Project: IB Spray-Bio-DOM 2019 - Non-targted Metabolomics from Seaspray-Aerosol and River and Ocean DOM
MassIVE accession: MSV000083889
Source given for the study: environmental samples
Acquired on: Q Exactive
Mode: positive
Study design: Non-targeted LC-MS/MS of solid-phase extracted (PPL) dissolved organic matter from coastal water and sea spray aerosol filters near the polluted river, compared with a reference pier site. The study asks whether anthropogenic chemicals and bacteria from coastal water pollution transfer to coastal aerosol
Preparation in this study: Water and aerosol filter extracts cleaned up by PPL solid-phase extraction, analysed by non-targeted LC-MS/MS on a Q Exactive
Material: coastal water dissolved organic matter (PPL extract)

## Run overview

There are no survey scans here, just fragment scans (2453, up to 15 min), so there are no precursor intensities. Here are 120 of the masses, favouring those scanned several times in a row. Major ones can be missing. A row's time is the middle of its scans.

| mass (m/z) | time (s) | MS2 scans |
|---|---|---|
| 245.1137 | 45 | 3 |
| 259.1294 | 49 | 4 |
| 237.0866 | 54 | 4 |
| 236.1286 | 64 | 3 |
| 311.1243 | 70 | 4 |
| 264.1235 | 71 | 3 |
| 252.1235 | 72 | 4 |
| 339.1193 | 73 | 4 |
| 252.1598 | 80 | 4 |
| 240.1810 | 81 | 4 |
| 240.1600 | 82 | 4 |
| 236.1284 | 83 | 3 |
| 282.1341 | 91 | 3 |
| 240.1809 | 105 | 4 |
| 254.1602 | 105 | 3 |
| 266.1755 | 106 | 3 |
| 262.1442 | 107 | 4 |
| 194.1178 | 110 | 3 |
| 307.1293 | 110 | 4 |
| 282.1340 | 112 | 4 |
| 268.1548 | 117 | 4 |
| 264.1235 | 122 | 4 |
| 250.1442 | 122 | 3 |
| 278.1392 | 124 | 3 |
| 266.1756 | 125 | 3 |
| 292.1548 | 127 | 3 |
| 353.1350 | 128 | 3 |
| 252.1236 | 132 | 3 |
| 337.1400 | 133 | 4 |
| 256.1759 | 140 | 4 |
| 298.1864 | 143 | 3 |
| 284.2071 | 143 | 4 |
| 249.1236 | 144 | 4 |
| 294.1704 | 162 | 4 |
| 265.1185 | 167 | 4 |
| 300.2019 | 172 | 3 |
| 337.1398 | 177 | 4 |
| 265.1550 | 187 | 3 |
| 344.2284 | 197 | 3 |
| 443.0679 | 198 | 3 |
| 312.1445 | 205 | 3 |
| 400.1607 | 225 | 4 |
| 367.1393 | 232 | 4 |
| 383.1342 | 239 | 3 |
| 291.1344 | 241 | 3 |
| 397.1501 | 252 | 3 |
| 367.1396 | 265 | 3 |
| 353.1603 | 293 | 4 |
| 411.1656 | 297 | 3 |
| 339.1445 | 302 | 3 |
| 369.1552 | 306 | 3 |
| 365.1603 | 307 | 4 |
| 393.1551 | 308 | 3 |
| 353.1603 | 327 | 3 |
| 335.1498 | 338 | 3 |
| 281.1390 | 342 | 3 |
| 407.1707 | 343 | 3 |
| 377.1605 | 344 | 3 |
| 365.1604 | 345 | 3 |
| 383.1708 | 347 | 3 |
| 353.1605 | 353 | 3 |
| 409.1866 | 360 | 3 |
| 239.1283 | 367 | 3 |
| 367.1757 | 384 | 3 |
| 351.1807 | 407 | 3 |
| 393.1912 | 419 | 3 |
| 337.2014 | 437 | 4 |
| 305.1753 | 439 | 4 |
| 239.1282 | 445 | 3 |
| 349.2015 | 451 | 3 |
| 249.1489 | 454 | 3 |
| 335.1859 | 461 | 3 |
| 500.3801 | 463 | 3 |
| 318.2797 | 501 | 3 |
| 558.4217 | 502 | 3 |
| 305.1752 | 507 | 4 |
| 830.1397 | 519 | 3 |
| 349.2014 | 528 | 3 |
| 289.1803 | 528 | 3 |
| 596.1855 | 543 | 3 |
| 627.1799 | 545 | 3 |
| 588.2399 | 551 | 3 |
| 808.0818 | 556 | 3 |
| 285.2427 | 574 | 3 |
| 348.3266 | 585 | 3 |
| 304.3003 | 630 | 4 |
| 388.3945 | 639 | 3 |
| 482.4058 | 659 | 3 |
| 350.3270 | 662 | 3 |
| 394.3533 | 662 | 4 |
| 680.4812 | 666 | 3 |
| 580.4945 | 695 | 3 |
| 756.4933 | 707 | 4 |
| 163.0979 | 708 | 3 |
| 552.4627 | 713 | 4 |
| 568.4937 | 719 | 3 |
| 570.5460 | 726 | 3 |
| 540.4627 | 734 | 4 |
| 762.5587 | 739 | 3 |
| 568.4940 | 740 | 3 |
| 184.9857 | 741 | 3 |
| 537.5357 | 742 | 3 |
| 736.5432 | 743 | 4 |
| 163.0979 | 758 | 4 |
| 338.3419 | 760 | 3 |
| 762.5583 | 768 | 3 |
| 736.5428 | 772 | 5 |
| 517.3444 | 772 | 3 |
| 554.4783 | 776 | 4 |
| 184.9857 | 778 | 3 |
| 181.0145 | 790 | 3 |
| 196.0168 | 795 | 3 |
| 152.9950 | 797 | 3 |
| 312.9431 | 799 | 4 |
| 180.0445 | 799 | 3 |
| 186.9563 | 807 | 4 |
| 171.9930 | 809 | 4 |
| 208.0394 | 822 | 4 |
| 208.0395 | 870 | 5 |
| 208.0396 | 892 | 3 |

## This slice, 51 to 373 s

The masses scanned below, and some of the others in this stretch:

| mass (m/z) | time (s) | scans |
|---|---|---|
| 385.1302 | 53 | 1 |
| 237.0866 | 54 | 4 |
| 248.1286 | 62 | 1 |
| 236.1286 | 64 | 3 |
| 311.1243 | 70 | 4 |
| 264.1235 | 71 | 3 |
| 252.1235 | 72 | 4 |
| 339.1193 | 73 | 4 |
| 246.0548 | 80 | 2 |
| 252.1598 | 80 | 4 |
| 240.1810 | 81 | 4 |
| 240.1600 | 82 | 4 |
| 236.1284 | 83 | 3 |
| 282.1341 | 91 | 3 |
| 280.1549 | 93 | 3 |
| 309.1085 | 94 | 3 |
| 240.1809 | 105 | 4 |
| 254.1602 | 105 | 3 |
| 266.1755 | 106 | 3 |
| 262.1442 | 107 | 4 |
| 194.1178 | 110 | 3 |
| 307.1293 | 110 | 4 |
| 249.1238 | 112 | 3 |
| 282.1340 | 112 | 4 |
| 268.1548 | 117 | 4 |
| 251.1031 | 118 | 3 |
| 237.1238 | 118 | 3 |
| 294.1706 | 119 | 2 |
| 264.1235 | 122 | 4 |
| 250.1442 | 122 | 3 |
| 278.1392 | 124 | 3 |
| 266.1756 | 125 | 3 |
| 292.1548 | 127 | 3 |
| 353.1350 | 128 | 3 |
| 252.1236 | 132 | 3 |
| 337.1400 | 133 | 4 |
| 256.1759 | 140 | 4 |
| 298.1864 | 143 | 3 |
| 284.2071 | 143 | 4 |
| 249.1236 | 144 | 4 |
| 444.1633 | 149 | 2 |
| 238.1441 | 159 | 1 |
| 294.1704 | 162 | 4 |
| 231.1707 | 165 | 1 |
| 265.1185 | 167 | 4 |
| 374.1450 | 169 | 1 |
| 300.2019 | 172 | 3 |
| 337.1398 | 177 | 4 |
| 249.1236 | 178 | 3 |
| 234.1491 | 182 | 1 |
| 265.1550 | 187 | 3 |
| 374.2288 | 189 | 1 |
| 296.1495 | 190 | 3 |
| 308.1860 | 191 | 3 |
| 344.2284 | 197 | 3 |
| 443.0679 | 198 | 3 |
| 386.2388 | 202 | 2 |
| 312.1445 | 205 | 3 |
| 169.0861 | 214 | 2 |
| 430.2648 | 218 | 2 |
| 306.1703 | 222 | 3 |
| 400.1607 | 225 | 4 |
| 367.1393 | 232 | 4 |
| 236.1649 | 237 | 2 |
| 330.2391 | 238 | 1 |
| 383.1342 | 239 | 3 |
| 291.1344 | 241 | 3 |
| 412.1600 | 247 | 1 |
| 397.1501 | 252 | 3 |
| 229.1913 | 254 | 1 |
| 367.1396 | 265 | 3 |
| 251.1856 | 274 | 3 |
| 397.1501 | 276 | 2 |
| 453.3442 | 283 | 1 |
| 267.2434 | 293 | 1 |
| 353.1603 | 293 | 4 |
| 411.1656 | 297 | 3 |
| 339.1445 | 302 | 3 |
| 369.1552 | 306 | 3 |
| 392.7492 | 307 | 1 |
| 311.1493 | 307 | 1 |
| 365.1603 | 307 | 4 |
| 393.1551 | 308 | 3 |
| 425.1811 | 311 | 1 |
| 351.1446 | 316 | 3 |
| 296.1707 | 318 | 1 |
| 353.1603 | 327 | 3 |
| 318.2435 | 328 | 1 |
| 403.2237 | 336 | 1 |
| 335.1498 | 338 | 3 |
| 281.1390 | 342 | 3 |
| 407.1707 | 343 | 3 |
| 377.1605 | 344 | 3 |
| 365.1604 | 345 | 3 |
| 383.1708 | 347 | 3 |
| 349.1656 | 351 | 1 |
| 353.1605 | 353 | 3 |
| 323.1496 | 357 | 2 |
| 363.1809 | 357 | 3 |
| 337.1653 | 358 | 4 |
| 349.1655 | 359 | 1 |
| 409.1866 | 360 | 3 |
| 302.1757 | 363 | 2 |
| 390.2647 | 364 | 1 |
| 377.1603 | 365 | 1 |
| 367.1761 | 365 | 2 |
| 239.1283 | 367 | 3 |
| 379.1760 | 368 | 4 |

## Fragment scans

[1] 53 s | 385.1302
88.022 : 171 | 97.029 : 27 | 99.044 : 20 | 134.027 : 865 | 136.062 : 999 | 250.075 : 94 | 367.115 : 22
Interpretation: Level 2: S-adenosylhomocysteine | C14H20N6O5S | [M+H]+ | Nc1ncnc2c1ncn2C1OC(CSCCC(N)C(=O)O)C(O)C1O No standard was run, so an isomer is possible. Belongs to Nucleosides, nucleotides, and analogues / 5-deoxyribonucleosides.
Peak assignments:
- 88.022 = C3H6NS+
- 97.029 = C5H5O2+
- 99.044 = C5H7O2+
- 134.027 = C4H8NO2S+
- 136.062 = C5H6N5+ protonated adenine
- 250.075 = C9H16NO5S+

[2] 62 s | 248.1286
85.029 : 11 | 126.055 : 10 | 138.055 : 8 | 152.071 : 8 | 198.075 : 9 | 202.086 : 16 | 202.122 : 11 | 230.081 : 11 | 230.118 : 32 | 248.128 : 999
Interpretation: Ion formula C14H18NO3+; adduct and structure open. Confidence 0.97.
Peak assignments:
- 85.029 = C4H5O2+
- 126.055 = C6H8NO2+
- 138.055 = C7H8NO2+
- 152.071 = C8H10NO2+
- 202.086 = C12H12NO2+
- 202.122 = C13H16NO+
- 230.118 = C14H16NO2+
- 248.128 = C14H18NO3+ (precursor)

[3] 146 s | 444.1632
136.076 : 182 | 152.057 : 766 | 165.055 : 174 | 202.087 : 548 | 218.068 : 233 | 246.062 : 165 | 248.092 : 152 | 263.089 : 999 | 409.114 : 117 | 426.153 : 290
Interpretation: Ion C19H22N7O6+, likely [M+H]+ of C19H21N7O6; structure open. Confidence 0.95. Likely class: Carboxylic acids and derivatives.
Peak assignments:
- 136.076 = C8H10NO+
- 152.057 = C5H6N5O+
- 165.055 = C9H9O3+
- 202.087 = C12H12NO2+
- 218.068 = C9H8N5O2+
- 246.062 = C10H8N5O3+
- 248.092 = C13H14NO4+
- 263.089 = C10H11N6O3+
- 426.153 = C19H20N7O5+

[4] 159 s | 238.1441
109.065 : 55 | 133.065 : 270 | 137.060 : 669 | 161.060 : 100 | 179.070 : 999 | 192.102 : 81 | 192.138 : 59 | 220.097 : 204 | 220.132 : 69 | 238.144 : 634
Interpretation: Ion formula C13H20NO3+; adduct and structure open. Confidence 1.00. Likely class: Carboxylic acids and derivatives.
Peak assignments:
- 109.065 = C7H9O+
- 133.065 = C9H9O+
- 137.060 = C8H9O2+
- 161.060 = C10H9O2+
- 179.070 = C10H11O3+
- 192.102 = C11H14NO2+
- 192.138 = C12H18NO+
- 238.144 = C13H20NO3+ (precursor)

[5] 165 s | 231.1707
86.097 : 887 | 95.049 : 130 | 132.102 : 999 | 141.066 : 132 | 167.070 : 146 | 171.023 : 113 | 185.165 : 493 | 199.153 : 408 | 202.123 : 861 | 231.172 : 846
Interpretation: Ion C11H23N2O3+, likely [M+H]+ of C11H22N2O3; structure open. Confidence 0.97. Likely class: Carboxylic acids and derivatives.
Peak assignments:
- 86.097 = C5H12N+
- 95.049 = C6H7O+
- 132.102 = C6H14NO2+
- 185.165 = C10H21N2O+
- 231.172 = C11H23N2O3+ (precursor)

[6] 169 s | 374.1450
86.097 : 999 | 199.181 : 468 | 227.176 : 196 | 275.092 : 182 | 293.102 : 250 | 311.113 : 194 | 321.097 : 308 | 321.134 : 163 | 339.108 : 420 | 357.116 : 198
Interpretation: Ion formula C16H24NO9+; adduct and structure open. Confidence 0.99.
Peak assignments:
- 275.092 = C15H15O5+
- 293.102 = C15H17O6+
- 311.113 = C15H19O7+
- 321.097 = C16H17O7+
- 339.108 = C16H19O8+

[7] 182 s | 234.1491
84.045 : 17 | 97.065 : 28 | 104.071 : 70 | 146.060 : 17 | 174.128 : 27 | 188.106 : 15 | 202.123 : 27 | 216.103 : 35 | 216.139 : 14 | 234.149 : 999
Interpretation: Ion formula C14H20NO2+; adduct and structure open. Confidence 0.99.
Peak assignments:
- 84.045 = C4H6NO+
- 97.065 = C6H9O+
- 104.071 = C4H10NO2+
- 146.060 = C9H8NO+
- 174.128 = C12H16N+
- 202.123 = C13H16NO+
- 216.139 = C14H18NO+
- 234.149 = C14H20NO2+ (precursor)

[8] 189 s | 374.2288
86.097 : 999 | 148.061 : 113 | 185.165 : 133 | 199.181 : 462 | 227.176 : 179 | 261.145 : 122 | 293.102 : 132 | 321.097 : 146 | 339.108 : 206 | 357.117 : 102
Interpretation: Ion C17H32N3O6+, likely [M+H]+ of C17H31N3O6; structure open. Confidence 0.88.
Peak assignments:
- 86.097 = C5H12N+
- 148.061 = C5H10NO4+
- 185.165 = C10H21N2O+
- 199.181 = C11H23N2O+
- 227.176 = C12H23N2O2+
- 261.145 = C11H21N2O5+
Candidates for C17H31N3O6 [M+H]+, with the chance of each:
- Leu-Leu-Glu, CC(C)CC(N)C(=O)NC(CC(C)C)C(=O)NC(CCC(=O)O)C(=O)O 29%
- Ile-Ile-Glu, CCC(C)C(N)C(=O)NC(C(=O)NC(CCC(=O)O)C(=O)O)C(C)CC 13%
- Leu-Ile-Glu, CCC(C)C(NC(=O)C(N)CC(C)C)C(=O)NC(CCC(=O)O)C(=O)O 10%
- Ile-Leu-Glu, CCC(C)C(N)C(=O)NC(CC(C)C)C(=O)NC(CCC(=O)O)C(=O)O 7%
- none of these 41%

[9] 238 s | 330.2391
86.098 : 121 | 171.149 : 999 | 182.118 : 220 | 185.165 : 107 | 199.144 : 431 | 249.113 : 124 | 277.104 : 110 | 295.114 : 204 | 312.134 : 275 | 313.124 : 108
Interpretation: Best ion formula, uncertain: C16H32N3O4+. The call may need more than this one scan. Confidence 0.59.
Peak assignments:
- 171.149 = C9H19N2O+
- 182.118 = C10H16NO2+
- 185.165 = C10H21N2O+
- 199.144 = C10H19N2O2+

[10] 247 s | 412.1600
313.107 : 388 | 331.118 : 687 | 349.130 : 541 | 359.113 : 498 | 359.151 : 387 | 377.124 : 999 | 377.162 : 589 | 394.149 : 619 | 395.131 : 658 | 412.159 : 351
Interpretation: Ion formula C19H26NO9+; adduct and structure open. Confidence 0.99.
Peak assignments:
- 313.107 = C18H17O5+
- 331.118 = C18H19O6+
- 349.130 = C18H21O7+
- 359.113 = C19H19O7+
- 377.124 = C19H21O8+
- 394.149 = C19H24NO8+
- 412.159 = C19H26NO9+ (precursor)

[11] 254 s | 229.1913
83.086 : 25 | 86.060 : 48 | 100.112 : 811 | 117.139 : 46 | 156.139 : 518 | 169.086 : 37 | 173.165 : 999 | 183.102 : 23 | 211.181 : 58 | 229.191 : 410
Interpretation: Ion formula C12H25N2O2+; adduct and structure open. Confidence 1.00. Likely class: Carboxylic acids and derivatives.
Peak assignments:
- 86.060 = C4H8NO+
- 100.112 = C6H14N+
- 117.139 = C6H17N2+
- 156.139 = C9H18NO+
- 173.165 = C9H21N2O+
- 211.181 = C12H23N2O+
- 229.191 = C12H25N2O2+ (precursor)

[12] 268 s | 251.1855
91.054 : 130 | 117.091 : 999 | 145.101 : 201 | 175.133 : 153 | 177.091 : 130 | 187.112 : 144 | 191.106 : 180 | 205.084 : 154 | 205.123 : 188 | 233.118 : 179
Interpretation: Low-mass fragments fit 117.091 C6H13O2+. Tentative formulas, best first: C12H27O5+ 0.14.

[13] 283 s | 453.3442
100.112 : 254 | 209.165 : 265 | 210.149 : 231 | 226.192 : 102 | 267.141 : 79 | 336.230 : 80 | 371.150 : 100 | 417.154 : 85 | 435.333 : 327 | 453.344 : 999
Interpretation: Ion formula C24H45N4O4+; adduct and structure open. This scan alone may not settle the call. Confidence 0.95.
Peak assignments:
- 100.112 = C6H14N+
- 209.165 = C12H21N2O+
- 210.149 = C12H20NO2+
- 226.192 = C12H24N3O+
- 435.333 = C24H43N4O3+
- 453.344 = C24H45N4O4+ (precursor)

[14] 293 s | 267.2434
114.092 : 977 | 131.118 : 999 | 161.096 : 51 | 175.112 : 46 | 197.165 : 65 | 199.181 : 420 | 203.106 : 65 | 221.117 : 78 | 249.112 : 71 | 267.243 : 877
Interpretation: Ion C16H31N2O+, likely [M+H]+ of C16H30N2O; structure open. Confidence 0.99.
Peak assignments:
- 114.092 = C6H12NO+
- 131.118 = C6H15N2O+
- 197.165 = C11H21N2O+
- 199.181 = C11H23N2O+
- 267.243 = C16H31N2O+ (precursor)

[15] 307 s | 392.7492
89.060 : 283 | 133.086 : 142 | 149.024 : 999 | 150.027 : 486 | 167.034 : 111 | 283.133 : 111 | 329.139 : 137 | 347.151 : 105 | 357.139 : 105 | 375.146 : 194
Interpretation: Low-mass fragments fit 133.086 C6H13O3+, 89.060 C4H9O2+.

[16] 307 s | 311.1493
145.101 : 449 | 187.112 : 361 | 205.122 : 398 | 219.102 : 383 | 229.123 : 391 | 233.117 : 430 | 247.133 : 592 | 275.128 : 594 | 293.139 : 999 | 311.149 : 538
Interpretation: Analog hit: Verrucarol | CC1=CC2OC3CC(O)C(C)(C2(CO)CC1)C31CO1 | [M+H]+ | delta +43.9898 | +CO2. Formula C16H22O6, [M+H]+. The link is tentative.
Peak assignments:
- 145.101 = C11H13+
- 187.112 = C13H15O+
- 205.122 = C13H17O2+
- 219.102 = C13H15O3+
- 229.123 = C15H17O2+
- 233.117 = C14H17O3+
- 247.133 = C15H19O3+
- 275.128 = C16H19O4+
- 293.139 = C16H21O5+
- 311.149 = C16H23O6+ (precursor)

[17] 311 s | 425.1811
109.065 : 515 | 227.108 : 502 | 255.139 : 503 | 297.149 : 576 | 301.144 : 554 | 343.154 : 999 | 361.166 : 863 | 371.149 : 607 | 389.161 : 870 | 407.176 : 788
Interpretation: Ion C21H29O9+, likely [M+H]+ of C21H28O9; structure open. Confidence 0.91. Likely class: Prenol lipids.
Peak assignments:
- 109.065 = C7H9O+
- 255.139 = C17H19O2+
- 297.149 = C19H21O3+
- 301.144 = C18H21O4+
- 343.154 = C20H23O5+
- 371.149 = C21H23O6+
- 389.161 = C21H25O7+

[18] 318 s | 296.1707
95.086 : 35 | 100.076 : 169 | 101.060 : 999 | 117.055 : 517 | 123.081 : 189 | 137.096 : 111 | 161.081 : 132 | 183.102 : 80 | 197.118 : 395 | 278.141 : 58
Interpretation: Ion C12H26NO7+, likely [M+NH4]+ of C12H22O7; structure open. Confidence 0.87.
Peak assignments:
- 101.060 = C5H9O2+
- 117.055 = C5H9O3+
- 123.081 = C8H11O+
- 137.096 = C9H13O+
- 161.081 = C7H13O4+
- 183.102 = C10H15O3+
- 197.118 = C11H17O3+

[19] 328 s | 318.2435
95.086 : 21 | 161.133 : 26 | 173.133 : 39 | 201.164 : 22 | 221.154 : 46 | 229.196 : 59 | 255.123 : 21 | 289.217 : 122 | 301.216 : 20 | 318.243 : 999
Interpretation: Ion formula C20H32NO2+; adduct and structure open. Confidence 0.99.
Peak assignments:
- 95.086 = C7H11+
- 161.133 = C12H17+
- 173.133 = C13H17+
- 201.164 = C15H21+
- 221.154 = C14H21O2+
- 229.196 = C17H25+
- 289.217 = C19H29O2+
- 301.216 = C20H29O2+
- 318.243 = C20H32NO2+ (precursor)

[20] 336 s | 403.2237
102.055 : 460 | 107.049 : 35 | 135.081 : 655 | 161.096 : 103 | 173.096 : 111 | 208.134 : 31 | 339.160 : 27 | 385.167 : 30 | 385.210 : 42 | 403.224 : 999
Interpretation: Ion C22H31N2O5+, likely [M+H]+ of C22H30N2O5; structure open. Confidence 0.93. Likely class: Benzene and substituted derivatives.
Peak assignments:
- 102.055 = C4H8NO2+
- 107.049 = C7H7O+
- 135.081 = C9H11O+
- 161.096 = C11H13O+
- 173.096 = C12H13O+
- 208.134 = C12H18NO2+
- 339.160 = C21H23O4+
- 403.224 = C22H31N2O5+ (precursor)
Candidates for C22H30N2O5 [M+H]+, with the chance of each:
- CC(C)(c1ccc(OCC(O)CN)cc1)c1ccc(OCC(O)CNC=O)cc1 (in silico) 12%
- none of these 88%

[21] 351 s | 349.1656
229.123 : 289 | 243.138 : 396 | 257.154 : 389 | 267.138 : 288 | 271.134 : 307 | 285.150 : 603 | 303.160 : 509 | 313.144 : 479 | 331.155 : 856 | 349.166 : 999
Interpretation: Ion formula C19H25O6+; adduct and structure open. Confidence 1.00.
Peak assignments:
- 229.123 = C15H17O2+
- 243.138 = C16H19O2+
- 257.154 = C17H21O2+
- 267.138 = C18H19O2+
- 271.134 = C17H19O3+
- 285.150 = C18H21O3+
- 303.160 = C18H23O4+
- 313.144 = C19H21O4+
- 331.155 = C19H23O5+
- 349.166 = C19H25O6+ (precursor)

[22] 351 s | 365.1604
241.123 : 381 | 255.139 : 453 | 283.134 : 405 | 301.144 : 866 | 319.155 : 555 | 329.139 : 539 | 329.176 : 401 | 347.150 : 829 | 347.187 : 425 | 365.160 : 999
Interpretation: Ion C19H25O7+, likely [M+H]+ of C19H24O7; structure open. Confidence 0.89.
Peak assignments:
- 241.123 = C16H17O2+
- 255.139 = C17H19O2+
- 283.134 = C18H19O3+
- 301.144 = C18H21O4+
- 319.155 = C18H23O5+
- 329.139 = C19H21O5+
- 347.150 = C19H23O6+
- 365.160 = C19H25O7+ (precursor)

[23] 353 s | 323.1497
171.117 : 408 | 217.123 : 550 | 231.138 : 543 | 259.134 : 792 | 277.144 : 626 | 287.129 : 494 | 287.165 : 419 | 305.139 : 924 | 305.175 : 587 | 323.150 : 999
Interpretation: Ion formula C17H23O6+; adduct and structure open. Confidence 1.00.
Peak assignments:
- 171.117 = C13H15+
- 217.123 = C14H17O2+
- 231.138 = C15H19O2+
- 259.134 = C16H19O3+
- 277.144 = C16H21O4+
- 287.129 = C17H19O4+
- 305.139 = C17H21O5+
- 323.150 = C17H23O6+ (precursor)

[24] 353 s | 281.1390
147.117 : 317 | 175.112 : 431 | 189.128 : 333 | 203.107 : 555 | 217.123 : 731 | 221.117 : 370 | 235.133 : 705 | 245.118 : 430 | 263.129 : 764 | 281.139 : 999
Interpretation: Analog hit: Burrodin | C=C1C(=O)OC2CC(C)C3C(O)CC(=O)C3(C)CC12 | [M+H]+ | delta +15.9949 | +O. That gives C15H20O5 ([M+H]+). Treat the relationship as a lead only.
Peak assignments:
- 147.117 = C11H15+
- 175.112 = C12H15O+
- 189.128 = C13H17O+
- 203.107 = C13H15O2+
- 217.123 = C14H17O2+
- 221.117 = C13H17O3+
- 235.133 = C14H19O3+
- 245.118 = C15H17O3+
- 263.129 = C15H19O4+
- 281.139 = C15H21O5+ (precursor)

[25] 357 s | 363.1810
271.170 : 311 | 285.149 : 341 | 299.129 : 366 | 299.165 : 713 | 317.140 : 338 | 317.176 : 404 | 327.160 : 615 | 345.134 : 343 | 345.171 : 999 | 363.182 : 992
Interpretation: Ion formula C20H27O6+; adduct and structure open. Confidence 1.00.
Peak assignments:
- 271.170 = C18H23O2+
- 285.149 = C18H21O3+
- 299.129 = C18H19O4+
- 299.165 = C19H23O3+
- 317.140 = C18H21O5+
- 317.176 = C19H25O4+
- 327.160 = C20H23O4+
- 345.171 = C20H25O5+
- 363.182 = C20H27O6+ (precursor)

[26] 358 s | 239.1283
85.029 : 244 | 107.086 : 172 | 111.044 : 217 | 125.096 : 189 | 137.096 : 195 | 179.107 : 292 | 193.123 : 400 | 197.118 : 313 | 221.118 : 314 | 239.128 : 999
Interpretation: Ion C13H19O4+, likely [M+H]+ of C13H18O4; structure open. Confidence 0.92.
Peak assignments:
- 85.029 = C4H5O2+
- 107.086 = C8H11+
- 111.044 = C6H7O2+
- 125.096 = C8H13O+
- 137.096 = C9H13O+
- 179.107 = C11H15O2+
- 193.123 = C12H17O2+
- 197.118 = C11H17O3+
- 221.118 = C13H17O3+
- 239.128 = C13H19O4+ (precursor)

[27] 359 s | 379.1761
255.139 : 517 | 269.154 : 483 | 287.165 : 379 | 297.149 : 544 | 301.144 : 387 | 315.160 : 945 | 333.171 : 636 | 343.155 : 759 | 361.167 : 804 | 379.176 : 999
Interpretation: Ion C20H27O7+, likely [M+H]+ of C20H26O7; structure open. Confidence 0.93.
Peak assignments:
- 255.139 = C17H19O2+
- 269.154 = C18H21O2+
- 287.165 = C18H23O3+
- 297.149 = C19H21O3+
- 301.144 = C18H21O4+
- 315.160 = C19H23O4+
- 333.171 = C19H25O5+
- 343.155 = C20H23O5+
- 379.176 = C20H27O7+ (precursor)

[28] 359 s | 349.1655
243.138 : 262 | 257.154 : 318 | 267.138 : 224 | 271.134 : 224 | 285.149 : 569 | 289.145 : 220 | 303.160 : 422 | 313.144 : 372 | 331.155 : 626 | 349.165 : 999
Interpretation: Ion formula C19H25O6+; adduct and structure open. Confidence 1.00.
Peak assignments:
- 243.138 = C16H19O2+
- 257.154 = C17H21O2+
- 267.138 = C18H19O2+
- 271.134 = C17H19O3+
- 285.149 = C18H21O3+
- 289.145 = C17H21O4+
- 303.160 = C18H23O4+
- 313.144 = C19H21O4+
- 331.155 = C19H23O5+
- 349.165 = C19H25O6+ (precursor)

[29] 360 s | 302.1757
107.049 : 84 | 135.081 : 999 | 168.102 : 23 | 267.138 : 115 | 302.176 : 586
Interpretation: Ion formula C18H24NO3+; adduct and structure open. Confidence 1.00. Likely class: Benzene and substituted derivatives.
Peak assignments:
- 107.049 = C7H7O+
- 135.081 = C9H11O+
- 267.138 = C18H19O2+
- 302.176 = C18H24NO3+ (precursor)

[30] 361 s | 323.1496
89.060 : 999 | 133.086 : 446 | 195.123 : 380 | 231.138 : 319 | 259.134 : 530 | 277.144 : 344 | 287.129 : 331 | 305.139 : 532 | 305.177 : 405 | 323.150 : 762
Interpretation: Ion C17H23O6+, likely [M+H]+ of C17H22O6; structure open. Confidence 0.95.
Peak assignments:
- 89.060 = C4H9O2+
- 133.086 = C6H13O3+
- 231.138 = C15H19O2+
- 259.134 = C16H19O3+
- 277.144 = C16H21O4+
- 287.129 = C17H19O4+
- 305.139 = C17H21O5+
- 323.150 = C17H23O6+ (precursor)

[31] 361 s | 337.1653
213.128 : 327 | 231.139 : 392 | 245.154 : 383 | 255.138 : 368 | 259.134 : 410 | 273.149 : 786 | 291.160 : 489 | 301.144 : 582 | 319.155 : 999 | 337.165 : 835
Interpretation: Ion C18H25O6+, likely [M+H]+ of C18H24O6; structure open. Confidence 0.97.
Peak assignments:
- 213.128 = C15H17O+
- 231.139 = C15H19O2+
- 245.154 = C16H21O2+
- 255.138 = C17H19O2+
- 259.134 = C16H19O3+
- 273.149 = C17H21O3+
- 291.160 = C17H23O4+
- 301.144 = C18H21O4+
- 319.155 = C18H23O5+
- 337.165 = C18H25O6+ (precursor)

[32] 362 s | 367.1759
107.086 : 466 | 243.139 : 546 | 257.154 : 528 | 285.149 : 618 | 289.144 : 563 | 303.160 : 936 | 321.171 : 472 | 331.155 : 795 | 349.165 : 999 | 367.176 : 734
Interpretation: Ion formula C19H27O7+; adduct and structure open. Confidence 1.00.
Peak assignments:
- 107.086 = C8H11+
- 243.139 = C16H19O2+
- 257.154 = C17H21O2+
- 285.149 = C18H21O3+
- 289.144 = C17H21O4+
- 303.160 = C18H23O4+
- 321.171 = C18H25O5+
- 331.155 = C19H23O5+
- 349.165 = C19H25O6+
- 367.176 = C19H27O7+ (precursor)

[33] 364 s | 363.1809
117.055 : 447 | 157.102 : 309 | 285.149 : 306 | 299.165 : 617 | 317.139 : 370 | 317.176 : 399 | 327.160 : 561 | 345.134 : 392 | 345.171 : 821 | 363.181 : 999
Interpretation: Ion formula C20H27O6+; adduct and structure open. Confidence 1.00.
Peak assignments:
- 117.055 = C5H9O3+
- 157.102 = C12H13+
- 285.149 = C18H21O3+
- 299.165 = C19H23O3+
- 317.139 = C18H21O5+
- 317.176 = C19H25O4+
- 327.160 = C20H23O4+
- 345.171 = C20H25O5+
- 363.181 = C20H27O6+ (precursor)

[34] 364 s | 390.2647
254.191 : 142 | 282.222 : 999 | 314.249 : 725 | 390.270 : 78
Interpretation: Ion C23H36NO4+, likely [M+H]+ of C23H35NO4; structure open. Confidence 0.74.
Peak assignments:
- 254.191 = C18H24N+
- 282.222 = C20H28N+
- 314.249 = C21H32NO+

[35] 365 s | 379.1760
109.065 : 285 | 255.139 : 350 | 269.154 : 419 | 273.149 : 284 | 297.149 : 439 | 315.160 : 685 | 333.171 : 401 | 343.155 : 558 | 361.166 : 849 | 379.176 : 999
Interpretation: Ion C20H27O7+, likely [M+H]+ of C20H26O7; structure open. Confidence 0.93.
Peak assignments:
- 109.065 = C7H9O+
- 255.139 = C17H19O2+
- 269.154 = C18H21O2+
- 273.149 = C17H21O3+
- 297.149 = C19H21O3+
- 315.160 = C19H23O4+
- 333.171 = C19H25O5+
- 343.155 = C20H23O5+
- 361.166 = C20H25O6+
- 379.176 = C20H27O7+ (precursor)

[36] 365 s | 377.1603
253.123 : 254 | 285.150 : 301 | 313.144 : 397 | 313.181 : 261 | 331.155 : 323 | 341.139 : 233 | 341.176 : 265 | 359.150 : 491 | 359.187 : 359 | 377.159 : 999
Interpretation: Ion formula C20H25O7+; adduct and structure open. Confidence 1.00.
Peak assignments:
- 253.123 = C17H17O2+
- 285.150 = C18H21O3+
- 313.144 = C19H21O4+
- 331.155 = C19H23O5+
- 341.139 = C20H21O5+
- 359.150 = C20H23O6+
- 377.159 = C20H25O7+ (precursor)

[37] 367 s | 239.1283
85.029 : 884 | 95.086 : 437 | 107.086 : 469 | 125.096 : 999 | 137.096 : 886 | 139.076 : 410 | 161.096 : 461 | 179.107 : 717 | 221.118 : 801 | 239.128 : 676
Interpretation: Ion C13H19O4+, likely [M+H]+ of C13H18O4; structure open. Confidence 0.96.
Peak assignments:
- 85.029 = C4H5O2+
- 95.086 = C7H11+
- 107.086 = C8H11+
- 125.096 = C8H13O+
- 137.096 = C9H13O+
- 139.076 = C8H11O2+
- 161.096 = C11H13O+
- 179.107 = C11H15O2+
- 221.118 = C13H17O3+
- 239.128 = C13H19O4+ (precursor)

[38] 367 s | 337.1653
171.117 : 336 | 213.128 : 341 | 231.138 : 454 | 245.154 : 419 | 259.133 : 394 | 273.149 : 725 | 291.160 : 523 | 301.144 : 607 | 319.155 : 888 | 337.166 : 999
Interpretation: Ion C18H25O6+, likely [M+H]+ of C18H24O6; structure open. Confidence 0.98.
Peak assignments:
- 171.117 = C13H15+
- 213.128 = C15H17O+
- 231.138 = C15H19O2+
- 245.154 = C16H21O2+
- 259.133 = C16H19O3+
- 273.149 = C17H21O3+
- 291.160 = C17H23O4+
- 301.144 = C18H21O4+
- 319.155 = C18H23O5+
- 337.166 = C18H25O6+ (precursor)

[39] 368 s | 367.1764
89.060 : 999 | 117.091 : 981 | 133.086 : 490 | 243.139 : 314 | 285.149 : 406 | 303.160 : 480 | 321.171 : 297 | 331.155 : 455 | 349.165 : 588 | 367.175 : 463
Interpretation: Ion formula C19H27O7+; adduct and structure open. Confidence 1.00.
Peak assignments:
- 89.060 = C4H9O2+
- 117.091 = C6H13O2+
- 133.086 = C6H13O3+
- 243.139 = C16H19O2+
- 285.149 = C18H21O3+
- 303.160 = C18H23O4+
- 321.171 = C18H25O5+
- 331.155 = C19H23O5+
- 349.165 = C19H25O6+
- 367.175 = C19H27O7+ (precursor)

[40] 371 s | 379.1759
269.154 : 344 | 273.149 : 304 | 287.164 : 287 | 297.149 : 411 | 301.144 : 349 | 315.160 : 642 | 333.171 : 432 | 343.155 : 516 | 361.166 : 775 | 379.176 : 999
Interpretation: Ion C20H27O7+, likely [M+H]+ of C20H26O7; structure open. Confidence 0.93.
Peak assignments:
- 269.154 = C18H21O2+
- 273.149 = C17H21O3+
- 287.164 = C18H23O3+
- 297.149 = C19H21O3+
- 301.144 = C18H21O4+
- 315.160 = C19H23O4+
- 333.171 = C19H25O5+
- 343.155 = C20H23O5+
- 361.166 = C20H25O6+
- 379.176 = C20H27O7+ (precursor)

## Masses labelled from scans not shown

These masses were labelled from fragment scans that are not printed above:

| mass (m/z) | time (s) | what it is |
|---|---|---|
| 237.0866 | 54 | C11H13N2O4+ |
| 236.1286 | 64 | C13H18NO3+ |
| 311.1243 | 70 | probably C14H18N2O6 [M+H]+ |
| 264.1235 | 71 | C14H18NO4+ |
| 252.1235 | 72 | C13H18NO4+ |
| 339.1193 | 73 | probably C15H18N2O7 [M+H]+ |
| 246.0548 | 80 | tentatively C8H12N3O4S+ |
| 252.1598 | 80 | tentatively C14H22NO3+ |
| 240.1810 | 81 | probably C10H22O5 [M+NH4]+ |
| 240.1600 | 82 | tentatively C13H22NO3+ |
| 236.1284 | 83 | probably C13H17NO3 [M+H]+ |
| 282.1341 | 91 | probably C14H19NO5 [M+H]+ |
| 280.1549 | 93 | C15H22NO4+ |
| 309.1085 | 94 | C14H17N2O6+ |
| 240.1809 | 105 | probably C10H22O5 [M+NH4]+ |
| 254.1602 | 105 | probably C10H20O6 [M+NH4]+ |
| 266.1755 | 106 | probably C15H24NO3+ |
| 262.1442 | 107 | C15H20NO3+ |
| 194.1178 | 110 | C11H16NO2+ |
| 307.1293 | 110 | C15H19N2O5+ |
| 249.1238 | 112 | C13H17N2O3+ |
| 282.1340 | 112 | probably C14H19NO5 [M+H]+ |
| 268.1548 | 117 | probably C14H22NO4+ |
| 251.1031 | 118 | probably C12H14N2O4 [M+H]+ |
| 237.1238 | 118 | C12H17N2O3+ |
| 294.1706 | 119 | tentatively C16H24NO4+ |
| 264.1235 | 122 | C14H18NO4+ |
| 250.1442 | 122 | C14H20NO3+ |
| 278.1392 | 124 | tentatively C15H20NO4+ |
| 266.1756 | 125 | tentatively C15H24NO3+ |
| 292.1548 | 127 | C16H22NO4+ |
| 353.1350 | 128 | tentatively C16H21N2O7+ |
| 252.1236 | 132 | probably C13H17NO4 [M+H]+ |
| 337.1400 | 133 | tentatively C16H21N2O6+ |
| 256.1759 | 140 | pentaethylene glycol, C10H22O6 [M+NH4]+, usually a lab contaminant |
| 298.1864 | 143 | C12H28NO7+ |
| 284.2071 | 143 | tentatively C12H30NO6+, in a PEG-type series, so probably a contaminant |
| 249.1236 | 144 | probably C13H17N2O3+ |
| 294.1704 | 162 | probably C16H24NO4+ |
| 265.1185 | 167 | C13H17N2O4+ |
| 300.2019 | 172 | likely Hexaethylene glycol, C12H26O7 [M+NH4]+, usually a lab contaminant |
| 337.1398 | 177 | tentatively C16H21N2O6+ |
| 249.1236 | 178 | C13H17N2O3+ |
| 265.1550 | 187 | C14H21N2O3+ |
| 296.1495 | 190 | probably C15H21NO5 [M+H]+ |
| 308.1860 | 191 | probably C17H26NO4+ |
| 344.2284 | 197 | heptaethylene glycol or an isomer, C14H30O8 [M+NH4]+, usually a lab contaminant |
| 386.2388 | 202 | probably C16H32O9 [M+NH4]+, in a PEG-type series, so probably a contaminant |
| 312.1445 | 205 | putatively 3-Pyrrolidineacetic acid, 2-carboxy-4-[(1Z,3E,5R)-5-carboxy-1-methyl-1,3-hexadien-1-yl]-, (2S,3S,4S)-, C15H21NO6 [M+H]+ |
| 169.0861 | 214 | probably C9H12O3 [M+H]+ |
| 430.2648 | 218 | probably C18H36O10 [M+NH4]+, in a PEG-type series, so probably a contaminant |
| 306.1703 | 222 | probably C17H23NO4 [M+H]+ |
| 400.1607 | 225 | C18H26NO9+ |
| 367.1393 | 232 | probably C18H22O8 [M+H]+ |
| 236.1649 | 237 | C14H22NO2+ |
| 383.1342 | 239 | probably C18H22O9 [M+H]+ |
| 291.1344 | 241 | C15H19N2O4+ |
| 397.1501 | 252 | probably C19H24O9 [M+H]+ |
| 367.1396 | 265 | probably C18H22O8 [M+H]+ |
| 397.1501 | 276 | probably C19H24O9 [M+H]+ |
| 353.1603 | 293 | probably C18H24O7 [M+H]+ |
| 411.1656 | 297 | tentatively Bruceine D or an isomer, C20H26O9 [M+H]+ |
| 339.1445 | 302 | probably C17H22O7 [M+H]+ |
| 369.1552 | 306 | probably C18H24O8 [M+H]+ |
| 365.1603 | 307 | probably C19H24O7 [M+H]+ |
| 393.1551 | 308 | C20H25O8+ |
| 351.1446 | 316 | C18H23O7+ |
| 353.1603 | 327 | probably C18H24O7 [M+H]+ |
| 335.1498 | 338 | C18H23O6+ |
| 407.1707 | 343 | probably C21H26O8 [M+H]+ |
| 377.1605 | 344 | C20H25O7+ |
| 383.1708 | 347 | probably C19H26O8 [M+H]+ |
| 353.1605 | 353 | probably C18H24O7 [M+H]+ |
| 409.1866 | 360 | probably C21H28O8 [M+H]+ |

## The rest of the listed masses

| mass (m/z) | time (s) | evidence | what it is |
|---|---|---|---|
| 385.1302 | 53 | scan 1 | putatively S-adenosylhomocysteine, C14H20N6O5S [M+H]+ |
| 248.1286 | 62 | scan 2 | C14H18NO3+ |
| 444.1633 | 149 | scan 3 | probably C19H21N7O6 [M+H]+ |
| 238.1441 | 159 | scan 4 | C13H20NO3+ |
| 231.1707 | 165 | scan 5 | probably C11H22N2O3 [M+H]+ |
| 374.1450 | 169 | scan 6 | C16H24NO9+ |
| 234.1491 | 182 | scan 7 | C14H20NO2+ |
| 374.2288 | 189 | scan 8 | probably C17H31N3O6 [M+H]+ |
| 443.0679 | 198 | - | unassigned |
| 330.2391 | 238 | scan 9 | tentatively C16H32N3O4+ |
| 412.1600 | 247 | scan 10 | C19H26NO9+ |
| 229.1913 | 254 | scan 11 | C12H25N2O2+ |
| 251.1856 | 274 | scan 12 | unassigned |
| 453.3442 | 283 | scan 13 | probably C24H45N4O4+ |
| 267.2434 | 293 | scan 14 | probably C16H30N2O [M+H]+ |
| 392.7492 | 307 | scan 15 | unassigned |
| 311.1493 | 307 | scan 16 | probably C16H22O6 [M+H]+ |
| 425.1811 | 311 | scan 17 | probably C21H28O9 [M+H]+ |
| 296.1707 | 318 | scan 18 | probably C12H22O7 [M+NH4]+ |
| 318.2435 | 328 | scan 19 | C20H32NO2+ |
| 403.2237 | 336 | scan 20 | probably C22H30N2O5 [M+H]+ |
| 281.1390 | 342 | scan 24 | probably C15H20O5 [M+H]+ |
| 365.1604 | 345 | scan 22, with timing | probably [M+H-H2O]+ of the molecule that gives 383.1708 (C19H26O8) |
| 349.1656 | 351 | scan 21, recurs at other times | C19H25O6+ (perhaps background, or a peak's tail) |
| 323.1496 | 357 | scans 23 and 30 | probably C17H22O6 [M+H]+ |
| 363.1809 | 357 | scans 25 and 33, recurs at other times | C20H27O6+ (perhaps background, or a peak's tail) |
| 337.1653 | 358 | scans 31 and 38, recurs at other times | probably C18H24O6 [M+H]+ (perhaps background, or a peak's tail) |
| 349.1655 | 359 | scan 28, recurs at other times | C19H25O6+ (perhaps background, or a peak's tail) |
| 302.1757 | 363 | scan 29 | C18H24NO3+ |
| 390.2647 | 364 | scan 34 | probably C23H35NO4 [M+H]+ |
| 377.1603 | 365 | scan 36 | C20H25O7+ |
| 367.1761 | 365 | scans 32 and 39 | C19H27O7+ |
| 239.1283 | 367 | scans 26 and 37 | probably C13H18O4 [M+H]+ |
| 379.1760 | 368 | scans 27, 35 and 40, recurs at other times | probably C20H26O7 [M+H]+ (perhaps background, or a peak's tail) |

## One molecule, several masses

- At 347 s, 2 masses probably come from one molecule, C19H26O8: 383.1708 [M+H]+ and 365.1604 [M+H-H2O]+.